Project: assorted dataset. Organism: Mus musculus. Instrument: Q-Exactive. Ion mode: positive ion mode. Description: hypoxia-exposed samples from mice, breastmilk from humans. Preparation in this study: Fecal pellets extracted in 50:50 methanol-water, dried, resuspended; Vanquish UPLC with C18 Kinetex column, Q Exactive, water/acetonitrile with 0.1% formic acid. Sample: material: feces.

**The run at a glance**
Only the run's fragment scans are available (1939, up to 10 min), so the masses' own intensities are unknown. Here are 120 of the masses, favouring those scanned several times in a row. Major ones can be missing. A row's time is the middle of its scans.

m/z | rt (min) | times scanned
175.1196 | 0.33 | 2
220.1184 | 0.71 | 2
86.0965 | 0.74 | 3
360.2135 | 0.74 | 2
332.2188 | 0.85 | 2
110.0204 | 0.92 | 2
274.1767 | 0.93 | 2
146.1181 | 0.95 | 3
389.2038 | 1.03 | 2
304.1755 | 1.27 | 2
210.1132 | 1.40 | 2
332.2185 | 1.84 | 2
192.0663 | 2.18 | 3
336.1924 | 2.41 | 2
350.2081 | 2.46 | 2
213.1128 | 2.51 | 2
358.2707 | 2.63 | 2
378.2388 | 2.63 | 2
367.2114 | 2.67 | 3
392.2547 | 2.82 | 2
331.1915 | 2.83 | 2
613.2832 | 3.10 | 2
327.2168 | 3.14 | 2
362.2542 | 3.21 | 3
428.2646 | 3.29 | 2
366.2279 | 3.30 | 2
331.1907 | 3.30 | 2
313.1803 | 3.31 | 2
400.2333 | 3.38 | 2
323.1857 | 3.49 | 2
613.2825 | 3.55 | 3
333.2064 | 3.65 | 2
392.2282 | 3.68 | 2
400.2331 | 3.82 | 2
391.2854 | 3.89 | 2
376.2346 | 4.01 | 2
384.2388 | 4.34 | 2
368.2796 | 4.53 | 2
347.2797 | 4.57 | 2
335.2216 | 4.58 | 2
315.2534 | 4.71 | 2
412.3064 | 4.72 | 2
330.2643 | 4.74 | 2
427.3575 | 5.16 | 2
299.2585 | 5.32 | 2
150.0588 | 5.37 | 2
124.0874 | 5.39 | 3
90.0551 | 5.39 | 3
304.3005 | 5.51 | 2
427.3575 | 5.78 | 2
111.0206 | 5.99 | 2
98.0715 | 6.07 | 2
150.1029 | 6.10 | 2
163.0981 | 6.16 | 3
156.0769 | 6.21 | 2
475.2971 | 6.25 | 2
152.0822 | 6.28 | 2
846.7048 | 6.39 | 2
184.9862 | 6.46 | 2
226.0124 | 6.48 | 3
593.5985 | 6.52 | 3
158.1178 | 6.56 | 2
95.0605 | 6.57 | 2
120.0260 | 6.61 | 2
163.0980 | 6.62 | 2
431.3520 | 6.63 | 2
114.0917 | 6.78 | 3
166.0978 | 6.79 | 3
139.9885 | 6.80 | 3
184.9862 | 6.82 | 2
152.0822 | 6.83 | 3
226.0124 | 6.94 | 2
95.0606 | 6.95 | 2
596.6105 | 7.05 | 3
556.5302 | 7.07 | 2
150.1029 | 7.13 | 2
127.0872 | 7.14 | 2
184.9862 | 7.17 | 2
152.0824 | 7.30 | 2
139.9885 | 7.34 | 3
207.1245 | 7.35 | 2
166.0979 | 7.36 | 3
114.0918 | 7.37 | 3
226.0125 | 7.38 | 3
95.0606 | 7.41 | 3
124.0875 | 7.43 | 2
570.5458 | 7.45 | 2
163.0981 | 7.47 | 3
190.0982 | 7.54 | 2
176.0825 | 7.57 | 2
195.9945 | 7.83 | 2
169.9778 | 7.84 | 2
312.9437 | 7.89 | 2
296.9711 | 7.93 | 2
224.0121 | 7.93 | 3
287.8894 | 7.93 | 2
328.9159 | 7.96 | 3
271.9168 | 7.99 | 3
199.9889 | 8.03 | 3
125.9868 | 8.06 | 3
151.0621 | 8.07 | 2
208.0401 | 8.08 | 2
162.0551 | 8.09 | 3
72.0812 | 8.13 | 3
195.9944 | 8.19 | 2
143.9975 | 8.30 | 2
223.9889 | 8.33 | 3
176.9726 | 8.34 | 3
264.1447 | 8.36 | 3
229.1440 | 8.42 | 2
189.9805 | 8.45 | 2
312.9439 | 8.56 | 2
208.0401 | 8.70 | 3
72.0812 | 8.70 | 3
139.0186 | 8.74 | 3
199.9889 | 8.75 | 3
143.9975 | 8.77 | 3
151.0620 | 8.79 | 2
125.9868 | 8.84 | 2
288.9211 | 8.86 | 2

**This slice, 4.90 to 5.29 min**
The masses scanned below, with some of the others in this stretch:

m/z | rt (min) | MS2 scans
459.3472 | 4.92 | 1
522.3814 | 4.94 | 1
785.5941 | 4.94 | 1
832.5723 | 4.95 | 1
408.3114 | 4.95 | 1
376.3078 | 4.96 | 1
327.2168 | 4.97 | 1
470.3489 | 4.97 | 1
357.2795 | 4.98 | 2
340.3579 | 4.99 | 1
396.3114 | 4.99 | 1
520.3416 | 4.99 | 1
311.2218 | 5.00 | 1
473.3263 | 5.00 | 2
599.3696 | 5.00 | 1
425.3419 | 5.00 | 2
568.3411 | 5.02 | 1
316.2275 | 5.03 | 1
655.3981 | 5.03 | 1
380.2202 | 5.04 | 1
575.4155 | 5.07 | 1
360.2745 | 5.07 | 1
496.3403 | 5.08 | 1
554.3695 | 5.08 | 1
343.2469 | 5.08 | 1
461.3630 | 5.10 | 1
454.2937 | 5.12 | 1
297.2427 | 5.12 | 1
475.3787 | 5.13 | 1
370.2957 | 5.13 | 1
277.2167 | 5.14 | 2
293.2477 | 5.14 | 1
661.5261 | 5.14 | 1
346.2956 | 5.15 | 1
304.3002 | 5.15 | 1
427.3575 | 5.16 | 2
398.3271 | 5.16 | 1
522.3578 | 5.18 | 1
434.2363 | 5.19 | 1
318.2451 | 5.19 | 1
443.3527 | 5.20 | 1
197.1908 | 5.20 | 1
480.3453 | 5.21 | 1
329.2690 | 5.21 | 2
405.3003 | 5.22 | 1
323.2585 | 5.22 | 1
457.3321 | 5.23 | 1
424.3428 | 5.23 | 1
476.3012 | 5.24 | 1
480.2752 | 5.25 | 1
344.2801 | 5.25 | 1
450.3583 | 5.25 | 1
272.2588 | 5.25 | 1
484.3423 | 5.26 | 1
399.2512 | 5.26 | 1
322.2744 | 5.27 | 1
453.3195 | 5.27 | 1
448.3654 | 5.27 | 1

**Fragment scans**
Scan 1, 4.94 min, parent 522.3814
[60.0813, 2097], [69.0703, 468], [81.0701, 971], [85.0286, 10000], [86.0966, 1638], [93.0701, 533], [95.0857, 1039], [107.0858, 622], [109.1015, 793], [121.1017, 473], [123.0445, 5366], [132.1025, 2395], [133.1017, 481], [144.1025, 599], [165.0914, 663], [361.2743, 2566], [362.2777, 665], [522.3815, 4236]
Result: Ion C30H52NO6+, likely [M+H]+ of C30H51NO6; structure open.
Peak formulas, by exact mass: 60.0813 = C3H10N+; 69.0703 = C5H9+; 81.0701 = C6H9+; 85.0286 = C4H5O2+; 86.0966 = C5H12N+; 93.0701 = C7H9+; 95.0857 = C7H11+; 107.0858 = C8H11+; 109.1015 = C8H13+; 123.0445 = C7H7O2+; 132.1025 = C6H14NO2+; 144.1025 = C7H14NO2+; 165.0914 = C10H13O2+; 361.2743 = C23H37O3+; 522.3815 = C30H52NO6+ (precursor)
Chance of each structure for C30H51NO6 [M+H]+: C[N+](C)(C)CC(CC(=O)[O-])OC(=O)CCCCCCCCCCCCCCCCc1cc(O)cc(O)c1 (in silico), p=0.13; CC(CCCCCCCCCCCCCCc1cc(O)cc(O)c1)C(=O)OC(CC(=O)[O-])C[N+](C)(C)C (in silico), p=0.04; not listed, p=0.83

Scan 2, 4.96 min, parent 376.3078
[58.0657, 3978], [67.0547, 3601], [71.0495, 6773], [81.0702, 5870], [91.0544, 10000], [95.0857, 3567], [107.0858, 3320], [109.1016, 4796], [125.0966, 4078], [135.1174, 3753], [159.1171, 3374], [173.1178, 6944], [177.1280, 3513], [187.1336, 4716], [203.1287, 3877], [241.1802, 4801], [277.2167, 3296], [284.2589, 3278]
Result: Composition C20H42NO5+; not identified further. Likely class: Fatty Acyls.
Peak formulas, by exact mass: 67.0547 = C5H7+; 71.0495 = C4H7O+; 81.0702 = C6H9+; 91.0544 = C7H7+; 95.0857 = C7H11+; 107.0858 = C8H11+; 109.1016 = C8H13+; 125.0966 = C8H13O+; 135.1174 = C10H15+; 159.1171 = C12H15+; 173.1178 = C9H17O3+; 177.1280 = C12H17O+; 187.1336 = C10H19O3+; 203.1287 = C10H19O4+; 277.2167 = C18H29O2+; 284.2589 = C17H34NO2+ (loss of C3H8O3)

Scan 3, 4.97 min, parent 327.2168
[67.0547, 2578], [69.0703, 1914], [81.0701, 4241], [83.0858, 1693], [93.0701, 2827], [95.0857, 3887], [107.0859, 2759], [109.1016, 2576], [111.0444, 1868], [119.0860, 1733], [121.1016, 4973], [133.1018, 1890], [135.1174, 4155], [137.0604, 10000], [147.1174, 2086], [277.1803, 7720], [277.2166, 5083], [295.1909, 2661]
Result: Ion C18H31O5+, likely [M+H]+ of C18H30O5; structure open.
Peak formulas, by exact mass: 67.0547 = C5H7+; 69.0703 = C5H9+; 81.0701 = C6H9+; 83.0858 = C6H11+; 93.0701 = C7H9+; 95.0857 = C7H11+; 107.0859 = C8H11+; 109.1016 = C8H13+; 111.0444 = C6H7O2+; 119.0860 = C9H11+; 135.1174 = C10H15+; 137.0604 = C8H9O2+; 147.1174 = C11H15+; 277.1803 = C17H25O3+; 295.1909 = C17H27O4+ (loss of CH4O)

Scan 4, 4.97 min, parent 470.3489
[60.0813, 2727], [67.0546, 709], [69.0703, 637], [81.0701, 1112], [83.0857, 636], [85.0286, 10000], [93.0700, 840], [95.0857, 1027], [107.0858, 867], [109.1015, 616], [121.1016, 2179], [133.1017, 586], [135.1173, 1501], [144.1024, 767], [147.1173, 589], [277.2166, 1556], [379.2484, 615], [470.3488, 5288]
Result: acylcarnitine; CAR 19:2;O2; C26H47NO6; [M+H]+.
Peak formulas, by exact mass: 60.0813 = C3H10N+; 67.0546 = C5H7+; 69.0703 = C5H9+; 81.0701 = C6H9+; 83.0857 = C6H11+; 85.0286 = C4H5O2+; 93.0700 = C7H9+; 95.0857 = C7H11+; 107.0858 = C8H11+; 109.1015 = C8H13+; 135.1173 = C10H15+; 144.1024 = C7H14NO2+; 147.1173 = C11H15+; 277.2166 = C18H29O2+; 470.3488 = C26H48NO6+ (precursor)

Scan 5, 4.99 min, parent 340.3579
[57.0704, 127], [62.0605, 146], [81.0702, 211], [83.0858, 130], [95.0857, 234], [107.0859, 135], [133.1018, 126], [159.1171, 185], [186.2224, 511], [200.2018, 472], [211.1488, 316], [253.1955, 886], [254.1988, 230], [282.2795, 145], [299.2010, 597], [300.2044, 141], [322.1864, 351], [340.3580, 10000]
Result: Low-mass fragments fit 107.0859 C8H11+, 95.0857 C7H11+, 83.0858 C6H11+, 81.0702 C6H9+, 62.0605 C2H8NO+, 57.0704 C4H9+.

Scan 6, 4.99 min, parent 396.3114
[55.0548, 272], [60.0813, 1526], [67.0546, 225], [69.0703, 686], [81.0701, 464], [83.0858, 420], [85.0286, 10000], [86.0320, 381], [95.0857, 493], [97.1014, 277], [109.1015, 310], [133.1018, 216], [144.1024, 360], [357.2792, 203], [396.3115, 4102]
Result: Composition C23H42NO4+; not identified further. Likely class: Fatty Acyls.
Peak formulas, by exact mass: 60.0813 = C3H10N+; 69.0703 = C5H9+; 81.0701 = C6H9+; 83.0858 = C6H11+; 85.0286 = C4H5O2+; 95.0857 = C7H11+; 396.3115 = C23H42NO4+ (precursor)

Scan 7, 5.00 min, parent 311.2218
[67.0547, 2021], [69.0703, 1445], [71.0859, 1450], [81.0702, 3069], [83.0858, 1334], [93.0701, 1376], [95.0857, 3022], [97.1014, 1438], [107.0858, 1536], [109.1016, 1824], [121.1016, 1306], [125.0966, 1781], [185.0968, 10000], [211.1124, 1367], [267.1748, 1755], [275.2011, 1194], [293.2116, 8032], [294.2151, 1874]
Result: Composition C18H31O4+; not identified further.
Peak formulas, by exact mass: 67.0547 = C5H7+; 69.0703 = C5H9+; 71.0859 = C5H11+; 81.0702 = C6H9+; 83.0858 = C6H11+; 93.0701 = C7H9+; 95.0857 = C7H11+; 97.1014 = C7H13+; 107.0858 = C8H11+; 109.1016 = C8H13+; 125.0966 = C8H13O+; 275.2011 = C18H27O2+ (loss of 2 H2O); 293.2116 = C18H29O3+ (loss of H2O)

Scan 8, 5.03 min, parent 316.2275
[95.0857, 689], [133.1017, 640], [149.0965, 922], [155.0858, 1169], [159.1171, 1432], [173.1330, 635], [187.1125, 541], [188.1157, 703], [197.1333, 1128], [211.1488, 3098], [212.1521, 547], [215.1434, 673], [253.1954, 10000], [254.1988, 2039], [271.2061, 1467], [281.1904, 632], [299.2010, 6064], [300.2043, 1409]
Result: Composition C20H30NO2+; not identified further.
Peak formulas, by exact mass: 95.0857 = C7H11+; 149.0965 = C10H13O+; 155.0858 = C12H11+; 159.1171 = C12H15+; 173.1330 = C13H17+; 187.1125 = C13H15O+; 197.1333 = C15H17+; 211.1488 = C16H19+; 215.1434 = C15H19O+; 253.1954 = C19H25+ (loss of CH5NO2); 271.2061 = C19H27O+ (loss of CH3NO); 281.1904 = C20H25O+ (loss of H2O + NH3); 299.2010 = C20H27O2+ (loss of NH3)

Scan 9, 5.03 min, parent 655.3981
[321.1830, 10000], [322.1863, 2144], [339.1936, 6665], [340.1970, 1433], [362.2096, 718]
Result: Ion formula probably C40H56NaO6+.
Peak formulas, by exact mass: 321.1830 = C20H26NaO2+; 339.1936 = C20H28NaO3+

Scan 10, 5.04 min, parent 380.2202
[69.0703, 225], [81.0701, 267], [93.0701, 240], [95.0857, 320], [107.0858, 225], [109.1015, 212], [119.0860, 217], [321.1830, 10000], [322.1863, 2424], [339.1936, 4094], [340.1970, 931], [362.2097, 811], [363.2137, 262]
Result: Ranked ion formulas (unconfirmed): C17H35NO6P+ 0.55. If right, neutral C17H34NO6P, [M+H]+. Assuming C17H35NO6P+: assigned ions: 362.2097 C17H33NO5P+, 339.1936 C15H32O6P+, 321.1830 C15H30O5P+.

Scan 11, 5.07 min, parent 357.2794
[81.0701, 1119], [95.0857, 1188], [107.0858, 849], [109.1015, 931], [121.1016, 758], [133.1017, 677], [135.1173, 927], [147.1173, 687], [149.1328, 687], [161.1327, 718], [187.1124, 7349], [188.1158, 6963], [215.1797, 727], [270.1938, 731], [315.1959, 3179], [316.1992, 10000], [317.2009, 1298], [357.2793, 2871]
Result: Ion formula probably C24H37O2+. Some main peaks are unassigned, so the spectrum may be mixed.

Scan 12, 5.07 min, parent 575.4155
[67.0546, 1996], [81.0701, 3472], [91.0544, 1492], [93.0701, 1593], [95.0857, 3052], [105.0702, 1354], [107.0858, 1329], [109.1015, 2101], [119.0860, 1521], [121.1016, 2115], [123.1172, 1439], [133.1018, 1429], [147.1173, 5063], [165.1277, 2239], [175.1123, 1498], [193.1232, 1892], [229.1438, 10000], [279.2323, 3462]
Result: Ion C31H59O9+, likely [M+H]+ of C31H58O9; structure open. Likely class: Fatty Acyls.
Peak formulas, by exact mass: 67.0546 = C5H7+; 81.0701 = C6H9+; 91.0544 = C7H7+; 93.0701 = C7H9+; 95.0857 = C7H11+; 105.0702 = C8H9+; 107.0858 = C8H11+; 109.1015 = C8H13+; 119.0860 = C9H11+; 123.1172 = C9H15+; 147.1173 = C11H15+; 165.1277 = C11H17O+; 175.1123 = C12H15O+; 193.1232 = C12H17O2+; 229.1438 = C12H21O4+; 279.2323 = C18H31O2+

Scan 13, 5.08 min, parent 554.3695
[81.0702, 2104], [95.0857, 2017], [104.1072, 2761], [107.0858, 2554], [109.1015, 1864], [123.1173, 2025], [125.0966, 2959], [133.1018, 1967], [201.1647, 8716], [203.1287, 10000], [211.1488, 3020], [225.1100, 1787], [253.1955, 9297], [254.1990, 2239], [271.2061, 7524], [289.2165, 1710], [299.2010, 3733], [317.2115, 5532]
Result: Ion formula probably C30H52NO8+.
Peak formulas, by exact mass: 81.0702 = C6H9+; 95.0857 = C7H11+; 107.0858 = C8H11+; 109.1015 = C8H13+; 123.1173 = C9H15+; 125.0966 = C8H13O+; 201.1647 = C15H21+; 203.1287 = C10H19O4+; 211.1488 = C16H19+; 253.1955 = C19H25+; 271.2061 = C19H27O+; 289.2165 = C19H29O2+; 299.2010 = C20H27O2+; 317.2115 = C20H29O3+

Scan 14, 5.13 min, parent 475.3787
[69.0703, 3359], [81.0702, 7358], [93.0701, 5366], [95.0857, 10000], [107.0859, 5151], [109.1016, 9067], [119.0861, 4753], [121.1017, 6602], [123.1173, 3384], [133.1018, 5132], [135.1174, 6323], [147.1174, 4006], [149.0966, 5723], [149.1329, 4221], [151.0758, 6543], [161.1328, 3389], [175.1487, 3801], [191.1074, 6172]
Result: Composition C30H51O4+; not identified further. Likely class: Prenol lipids.
Peak formulas, by exact mass: 69.0703 = C5H9+; 81.0702 = C6H9+; 93.0701 = C7H9+; 95.0857 = C7H11+; 107.0859 = C8H11+; 109.1016 = C8H13+; 119.0861 = C9H11+; 123.1173 = C9H15+; 135.1174 = C10H15+; 147.1174 = C11H15+; 149.0966 = C10H13O+; 149.1329 = C11H17+; 151.0758 = C9H11O2+; 161.1328 = C12H17+; 175.1487 = C13H19+; 191.1074 = C12H15O2+

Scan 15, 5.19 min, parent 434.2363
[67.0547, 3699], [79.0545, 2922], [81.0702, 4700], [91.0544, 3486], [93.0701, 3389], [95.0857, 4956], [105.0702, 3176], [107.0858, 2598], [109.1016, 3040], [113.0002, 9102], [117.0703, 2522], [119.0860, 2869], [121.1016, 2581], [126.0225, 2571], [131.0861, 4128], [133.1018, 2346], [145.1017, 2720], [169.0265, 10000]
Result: Composition C24H36NO4S+; not identified further. This scan alone may not settle the call.
Peak formulas, by exact mass: 67.0547 = C5H7+; 79.0545 = C6H7+; 81.0702 = C6H9+; 91.0544 = C7H7+; 93.0701 = C7H9+; 95.0857 = C7H11+; 105.0702 = C8H9+; 107.0858 = C8H11+; 109.1016 = C8H13+; 117.0703 = C9H9+; 119.0860 = C9H11+; 126.0225 = C2H8NO3S+; 131.0861 = C10H11+; 145.1017 = C11H13+

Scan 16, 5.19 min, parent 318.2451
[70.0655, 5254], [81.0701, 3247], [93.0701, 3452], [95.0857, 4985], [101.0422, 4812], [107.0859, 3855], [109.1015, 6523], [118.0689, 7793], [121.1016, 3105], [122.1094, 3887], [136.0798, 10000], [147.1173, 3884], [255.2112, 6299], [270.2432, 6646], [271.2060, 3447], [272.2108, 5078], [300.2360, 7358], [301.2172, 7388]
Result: Ion C17H36NO2S+, likely [M+H]+ of C17H35NO2S; structure open.
Peak formulas, by exact mass: 70.0655 = C4H8N+; 81.0701 = C6H9+; 93.0701 = C7H9+; 95.0857 = C7H11+; 101.0422 = C5H9S+; 107.0859 = C8H11+; 109.1015 = C8H13+; 118.0689 = C5H12NS+; 136.0798 = C5H14NOS+; 147.1173 = C11H15+; 270.2432 = C16H32NO2+ (loss of CH4S); 300.2360 = C17H34NOS+ (loss of H2O)
Chance of each structure for C17H35NO2S [M+H]+: N-(1-hydroxy-4-methylsulfanylbutan-2-yl)dodecanamide, CCCCCCCCCCCC(=O)NC(CO)CCSC, p=0.23; not listed, p=0.77

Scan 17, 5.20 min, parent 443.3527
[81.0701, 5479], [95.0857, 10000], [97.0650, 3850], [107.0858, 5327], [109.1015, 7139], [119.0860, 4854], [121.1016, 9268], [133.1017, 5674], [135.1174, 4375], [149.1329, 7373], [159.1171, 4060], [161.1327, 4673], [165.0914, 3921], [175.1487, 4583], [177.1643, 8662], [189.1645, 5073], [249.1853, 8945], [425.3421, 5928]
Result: Level 3: related to the [M+H]+ ion of 22-Hydoxy-2-hopen-1-one, CC(C)(O)C1CCC2(C)C1CCC1(C)C2CCC2C3(C)C(=O)C=CC(C)(C)C3CCC21C, with +O -CH2 (+1.9793 Da). Ion C29H47O3+, neutral C29H46O3. The scaffold is a hypothesis.
Peak formulas, by exact mass: 81.0701 = C6H9+; 95.0857 = C7H11+; 97.0650 = C6H9O+; 107.0858 = C8H11+; 109.1015 = C8H13+; 119.0860 = C9H11+; 135.1174 = C10H15+; 149.1329 = C11H17+; 159.1171 = C12H15+; 161.1327 = C12H17+; 175.1487 = C13H19+; 177.1643 = C13H21+; 189.1645 = C14H21+; 425.3421 = C29H45O2+ (loss of H2O)

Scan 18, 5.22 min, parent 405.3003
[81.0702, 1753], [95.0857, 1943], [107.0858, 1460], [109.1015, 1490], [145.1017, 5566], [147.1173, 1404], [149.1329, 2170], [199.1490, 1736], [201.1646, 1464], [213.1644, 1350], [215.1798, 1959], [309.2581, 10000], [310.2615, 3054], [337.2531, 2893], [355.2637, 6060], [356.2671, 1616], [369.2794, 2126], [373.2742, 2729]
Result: C25H40O4, seen as [M+H]+. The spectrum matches methyl (3alpha)-3-hydroxy-12-oxocholan-24-oate, COC(=O)CCC(C)C1CCC2C3CCC4CC(O)CCC4(C)C3CC(=O)C12C (MSI level 2). Compound class: Lipids and lipid-like molecules / Steroids and steroid derivatives.
Peak formulas, by exact mass: 81.0702 = C6H9+; 95.0857 = C7H11+; 107.0858 = C8H11+; 109.1015 = C8H13+; 145.1017 = C11H13+; 147.1173 = C11H15+; 149.1329 = C11H17+; 199.1490 = C15H19+; 201.1646 = C15H21+; 213.1644 = C16H21+; 215.1798 = C16H23+; 309.2581 = C23H33+; 337.2531 = C24H33O+; 355.2637 = C24H35O2+; 369.2794 = C25H37O2+ (loss of 2 H2O); 373.2742 = C24H37O3+ (loss of CH4O)

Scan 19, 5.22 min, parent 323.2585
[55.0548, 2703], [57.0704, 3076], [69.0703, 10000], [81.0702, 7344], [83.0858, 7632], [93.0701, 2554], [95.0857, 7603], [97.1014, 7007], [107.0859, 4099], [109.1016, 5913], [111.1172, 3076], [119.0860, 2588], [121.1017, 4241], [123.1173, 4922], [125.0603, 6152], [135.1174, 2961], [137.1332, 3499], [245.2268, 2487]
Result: Composition C20H35O3+; not identified further.
Peak formulas, by exact mass: 55.0548 = C4H7+; 57.0704 = C4H9+; 69.0703 = C5H9+; 81.0702 = C6H9+; 83.0858 = C6H11+; 93.0701 = C7H9+; 95.0857 = C7H11+; 97.1014 = C7H13+; 107.0859 = C8H11+; 109.1016 = C8H13+; 111.1172 = C8H15+; 119.0860 = C9H11+; 123.1173 = C9H15+; 125.0603 = C7H9O2+; 135.1174 = C10H15+; 137.1332 = C10H17+; 245.2268 = C18H29+ (loss of C2H6O3)

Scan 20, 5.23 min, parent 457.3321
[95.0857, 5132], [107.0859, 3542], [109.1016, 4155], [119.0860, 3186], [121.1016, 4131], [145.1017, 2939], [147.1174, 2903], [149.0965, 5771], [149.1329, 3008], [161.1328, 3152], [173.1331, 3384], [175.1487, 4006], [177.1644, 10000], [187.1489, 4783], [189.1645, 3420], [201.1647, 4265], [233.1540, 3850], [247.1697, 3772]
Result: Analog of Betulonic acid (C=C(C)C1CCC2(C(=O)O)CCC3(C)C(CCC4C5(C)CCC(=O)C(C)(C)C5CCC43C)C12); mass difference +1.9793, +O -CH2. Formula C29H44O4, [M+H]+. The link is tentative.
Peak formulas, by exact mass: 95.0857 = C7H11+; 107.0859 = C8H11+; 109.1016 = C8H13+; 119.0860 = C9H11+; 145.1017 = C11H13+; 147.1174 = C11H15+; 149.0965 = C10H13O+; 149.1329 = C11H17+; 161.1328 = C12H17+; 173.1331 = C13H17+; 175.1487 = C13H19+; 177.1644 = C13H21+; 187.1489 = C14H19+; 189.1645 = C14H21+; 201.1647 = C15H21+; 233.1540 = C15H21O2+

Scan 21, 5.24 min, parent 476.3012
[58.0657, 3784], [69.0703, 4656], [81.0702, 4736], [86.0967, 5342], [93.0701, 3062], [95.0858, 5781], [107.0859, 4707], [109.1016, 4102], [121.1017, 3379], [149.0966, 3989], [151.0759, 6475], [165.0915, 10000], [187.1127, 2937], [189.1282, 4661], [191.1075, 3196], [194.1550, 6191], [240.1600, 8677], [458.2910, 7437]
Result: Composition C27H42NO6+; not identified further.
Peak formulas, by exact mass: 58.0657 = C3H8N+; 69.0703 = C5H9+; 81.0702 = C6H9+; 86.0967 = C5H12N+; 93.0701 = C7H9+; 95.0858 = C7H11+; 107.0859 = C8H11+; 109.1016 = C8H13+; 149.0966 = C10H13O+; 151.0759 = C9H11O2+; 165.0915 = C10H13O2+; 187.1127 = C13H15O+; 189.1282 = C13H17O+; 191.1075 = C12H15O2+; 194.1550 = C12H20NO+; 240.1600 = C13H22NO3+; 458.2910 = C27H40NO5+ (loss of H2O)

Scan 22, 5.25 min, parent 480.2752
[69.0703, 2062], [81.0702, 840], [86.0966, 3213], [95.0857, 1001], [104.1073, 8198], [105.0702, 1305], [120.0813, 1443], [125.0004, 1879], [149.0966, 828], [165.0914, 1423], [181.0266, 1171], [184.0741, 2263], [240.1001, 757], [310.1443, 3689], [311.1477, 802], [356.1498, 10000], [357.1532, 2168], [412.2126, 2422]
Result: Ranked ion formulas (unconfirmed): C29H38NO5+ 0.69. If right, neutral C29H37NO5, [M+H]+. Assuming C29H38NO5+: fragments: 412.2126 C24H30NO5+, 356.1498 C20H22NO5+, 310.1443 C19H20NO3+, 165.0914 C10H13O2+, 149.0966 C10H13O+, 120.0813 C8H10N+, 105.0702 C8H9+, 104.1073 C5H14NO+, 95.0857 C7H11+, 86.0966 C5H12N+, 81.0702 C6H9+, 69.0703 C5H9+. Neutral losses: C5H8 to 412.2126.

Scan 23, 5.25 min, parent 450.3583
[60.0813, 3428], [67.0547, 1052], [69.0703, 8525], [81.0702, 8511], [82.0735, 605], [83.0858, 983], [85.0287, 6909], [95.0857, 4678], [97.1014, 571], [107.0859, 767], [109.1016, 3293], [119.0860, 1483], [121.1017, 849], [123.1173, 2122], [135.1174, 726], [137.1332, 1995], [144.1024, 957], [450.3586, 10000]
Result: Composition C27H48NO4+; not identified further.
Peak formulas, by exact mass: 60.0813 = C3H10N+; 67.0547 = C5H7+; 69.0703 = C5H9+; 81.0702 = C6H9+; 83.0858 = C6H11+; 85.0287 = C4H5O2+; 95.0857 = C7H11+; 97.1014 = C7H13+; 107.0859 = C8H11+; 109.1016 = C8H13+; 119.0860 = C9H11+; 123.1173 = C9H15+; 135.1174 = C10H15+; 137.1332 = C10H17+; 144.1024 = C7H14NO2+; 450.3586 = C27H48NO4+ (precursor)

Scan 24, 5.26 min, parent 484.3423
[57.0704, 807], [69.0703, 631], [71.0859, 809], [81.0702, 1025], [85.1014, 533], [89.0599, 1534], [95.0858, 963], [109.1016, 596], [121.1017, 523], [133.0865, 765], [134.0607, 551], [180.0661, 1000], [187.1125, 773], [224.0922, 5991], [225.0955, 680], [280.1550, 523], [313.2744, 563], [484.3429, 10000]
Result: Low-mass fragments fit 109.1016 C8H13+, 95.0858 C7H11+, 89.0599 C4H9O2+, 85.1014 C6H13+, 81.0702 C6H9+, 71.0859 C5H11+, 69.0703 C5H9+, 57.0704 C4H9+. Possible markers: 89.0599 (polyethylene glycol unit).

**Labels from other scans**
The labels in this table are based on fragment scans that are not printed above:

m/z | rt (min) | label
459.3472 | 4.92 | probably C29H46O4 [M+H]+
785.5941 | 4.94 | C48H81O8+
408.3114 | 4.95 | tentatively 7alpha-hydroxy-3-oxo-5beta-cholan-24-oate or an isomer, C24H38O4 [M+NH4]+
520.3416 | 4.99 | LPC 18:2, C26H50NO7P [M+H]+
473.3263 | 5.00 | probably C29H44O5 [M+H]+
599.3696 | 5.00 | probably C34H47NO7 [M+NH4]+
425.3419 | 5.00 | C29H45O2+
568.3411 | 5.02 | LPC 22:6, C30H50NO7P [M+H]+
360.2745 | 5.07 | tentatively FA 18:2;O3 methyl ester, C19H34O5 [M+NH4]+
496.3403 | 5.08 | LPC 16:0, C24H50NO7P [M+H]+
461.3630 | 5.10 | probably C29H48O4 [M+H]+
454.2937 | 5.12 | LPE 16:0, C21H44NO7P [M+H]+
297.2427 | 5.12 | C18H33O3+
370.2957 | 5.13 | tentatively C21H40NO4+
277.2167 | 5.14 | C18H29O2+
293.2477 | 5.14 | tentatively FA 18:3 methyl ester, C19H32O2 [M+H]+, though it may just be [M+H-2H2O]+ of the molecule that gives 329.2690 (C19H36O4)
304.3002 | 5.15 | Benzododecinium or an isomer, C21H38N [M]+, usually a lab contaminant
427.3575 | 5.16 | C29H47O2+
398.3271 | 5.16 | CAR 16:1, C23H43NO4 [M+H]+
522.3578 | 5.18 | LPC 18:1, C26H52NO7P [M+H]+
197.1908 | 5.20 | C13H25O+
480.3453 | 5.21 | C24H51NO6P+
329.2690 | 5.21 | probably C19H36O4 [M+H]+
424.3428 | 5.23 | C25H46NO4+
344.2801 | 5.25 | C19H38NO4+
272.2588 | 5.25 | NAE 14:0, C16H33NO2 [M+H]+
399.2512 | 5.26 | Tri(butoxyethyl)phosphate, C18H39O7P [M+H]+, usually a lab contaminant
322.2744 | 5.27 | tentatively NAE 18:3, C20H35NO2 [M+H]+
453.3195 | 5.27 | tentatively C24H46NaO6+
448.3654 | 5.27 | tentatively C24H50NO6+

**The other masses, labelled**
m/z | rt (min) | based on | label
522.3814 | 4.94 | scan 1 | probably C30H51NO6 [M+H]+
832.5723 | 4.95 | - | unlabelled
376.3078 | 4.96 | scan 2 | C20H42NO5+
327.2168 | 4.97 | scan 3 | probably C18H30O5 [M+H]+
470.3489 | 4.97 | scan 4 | CAR 19:2;O2, C26H47NO6 [M+H]+
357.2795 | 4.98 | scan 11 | tentatively C24H37O2+ (the spectrum may be mixed)
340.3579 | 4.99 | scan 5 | unlabelled
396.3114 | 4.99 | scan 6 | C23H42NO4+
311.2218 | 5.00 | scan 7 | C18H31O4+
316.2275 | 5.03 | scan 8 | C20H30NO2+
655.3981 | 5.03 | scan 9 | tentatively C40H56NaO6+
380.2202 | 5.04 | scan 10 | unlabelled
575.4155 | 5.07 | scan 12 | probably C31H58O9 [M+H]+
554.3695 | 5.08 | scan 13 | tentatively C30H52NO8+
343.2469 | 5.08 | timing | probably [M+H]+ of the molecule that gives 360.2745 (tentatively FA 18:2;O3 methyl ester)
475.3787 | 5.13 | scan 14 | C30H51O4+
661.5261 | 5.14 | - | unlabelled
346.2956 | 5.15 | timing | probably [M+NH4]+ of the molecule that gives 329.2690 (C19H36O4)
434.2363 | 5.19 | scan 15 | probably C24H36NO4S+
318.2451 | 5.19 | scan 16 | probably C17H35NO2S [M+H]+
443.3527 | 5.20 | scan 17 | probably C29H46O3 [M+H]+
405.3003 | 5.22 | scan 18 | putatively methyl (3alpha)-3-hydroxy-12-oxocholan-24-oate, C25H40O4 [M+H]+
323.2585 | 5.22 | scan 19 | C20H35O3+
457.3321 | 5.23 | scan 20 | probably C29H44O4 [M+H]+
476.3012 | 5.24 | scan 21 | C27H42NO6+
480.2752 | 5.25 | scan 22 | unlabelled
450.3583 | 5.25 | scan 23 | C27H48NO4+
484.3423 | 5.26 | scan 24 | unlabelled

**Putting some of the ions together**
- At 5.07 min, 2 masses probably come from one molecule, tentatively FA 18:2;O3 methyl ester (C19H34O5): 360.2745 [M+NH4]+ and 343.2469 [M+H]+.
- At 5.21 min, 2 masses probably come from one molecule, C19H36O4: 329.2690 [M+H]+ and 346.2956 [M+NH4]+.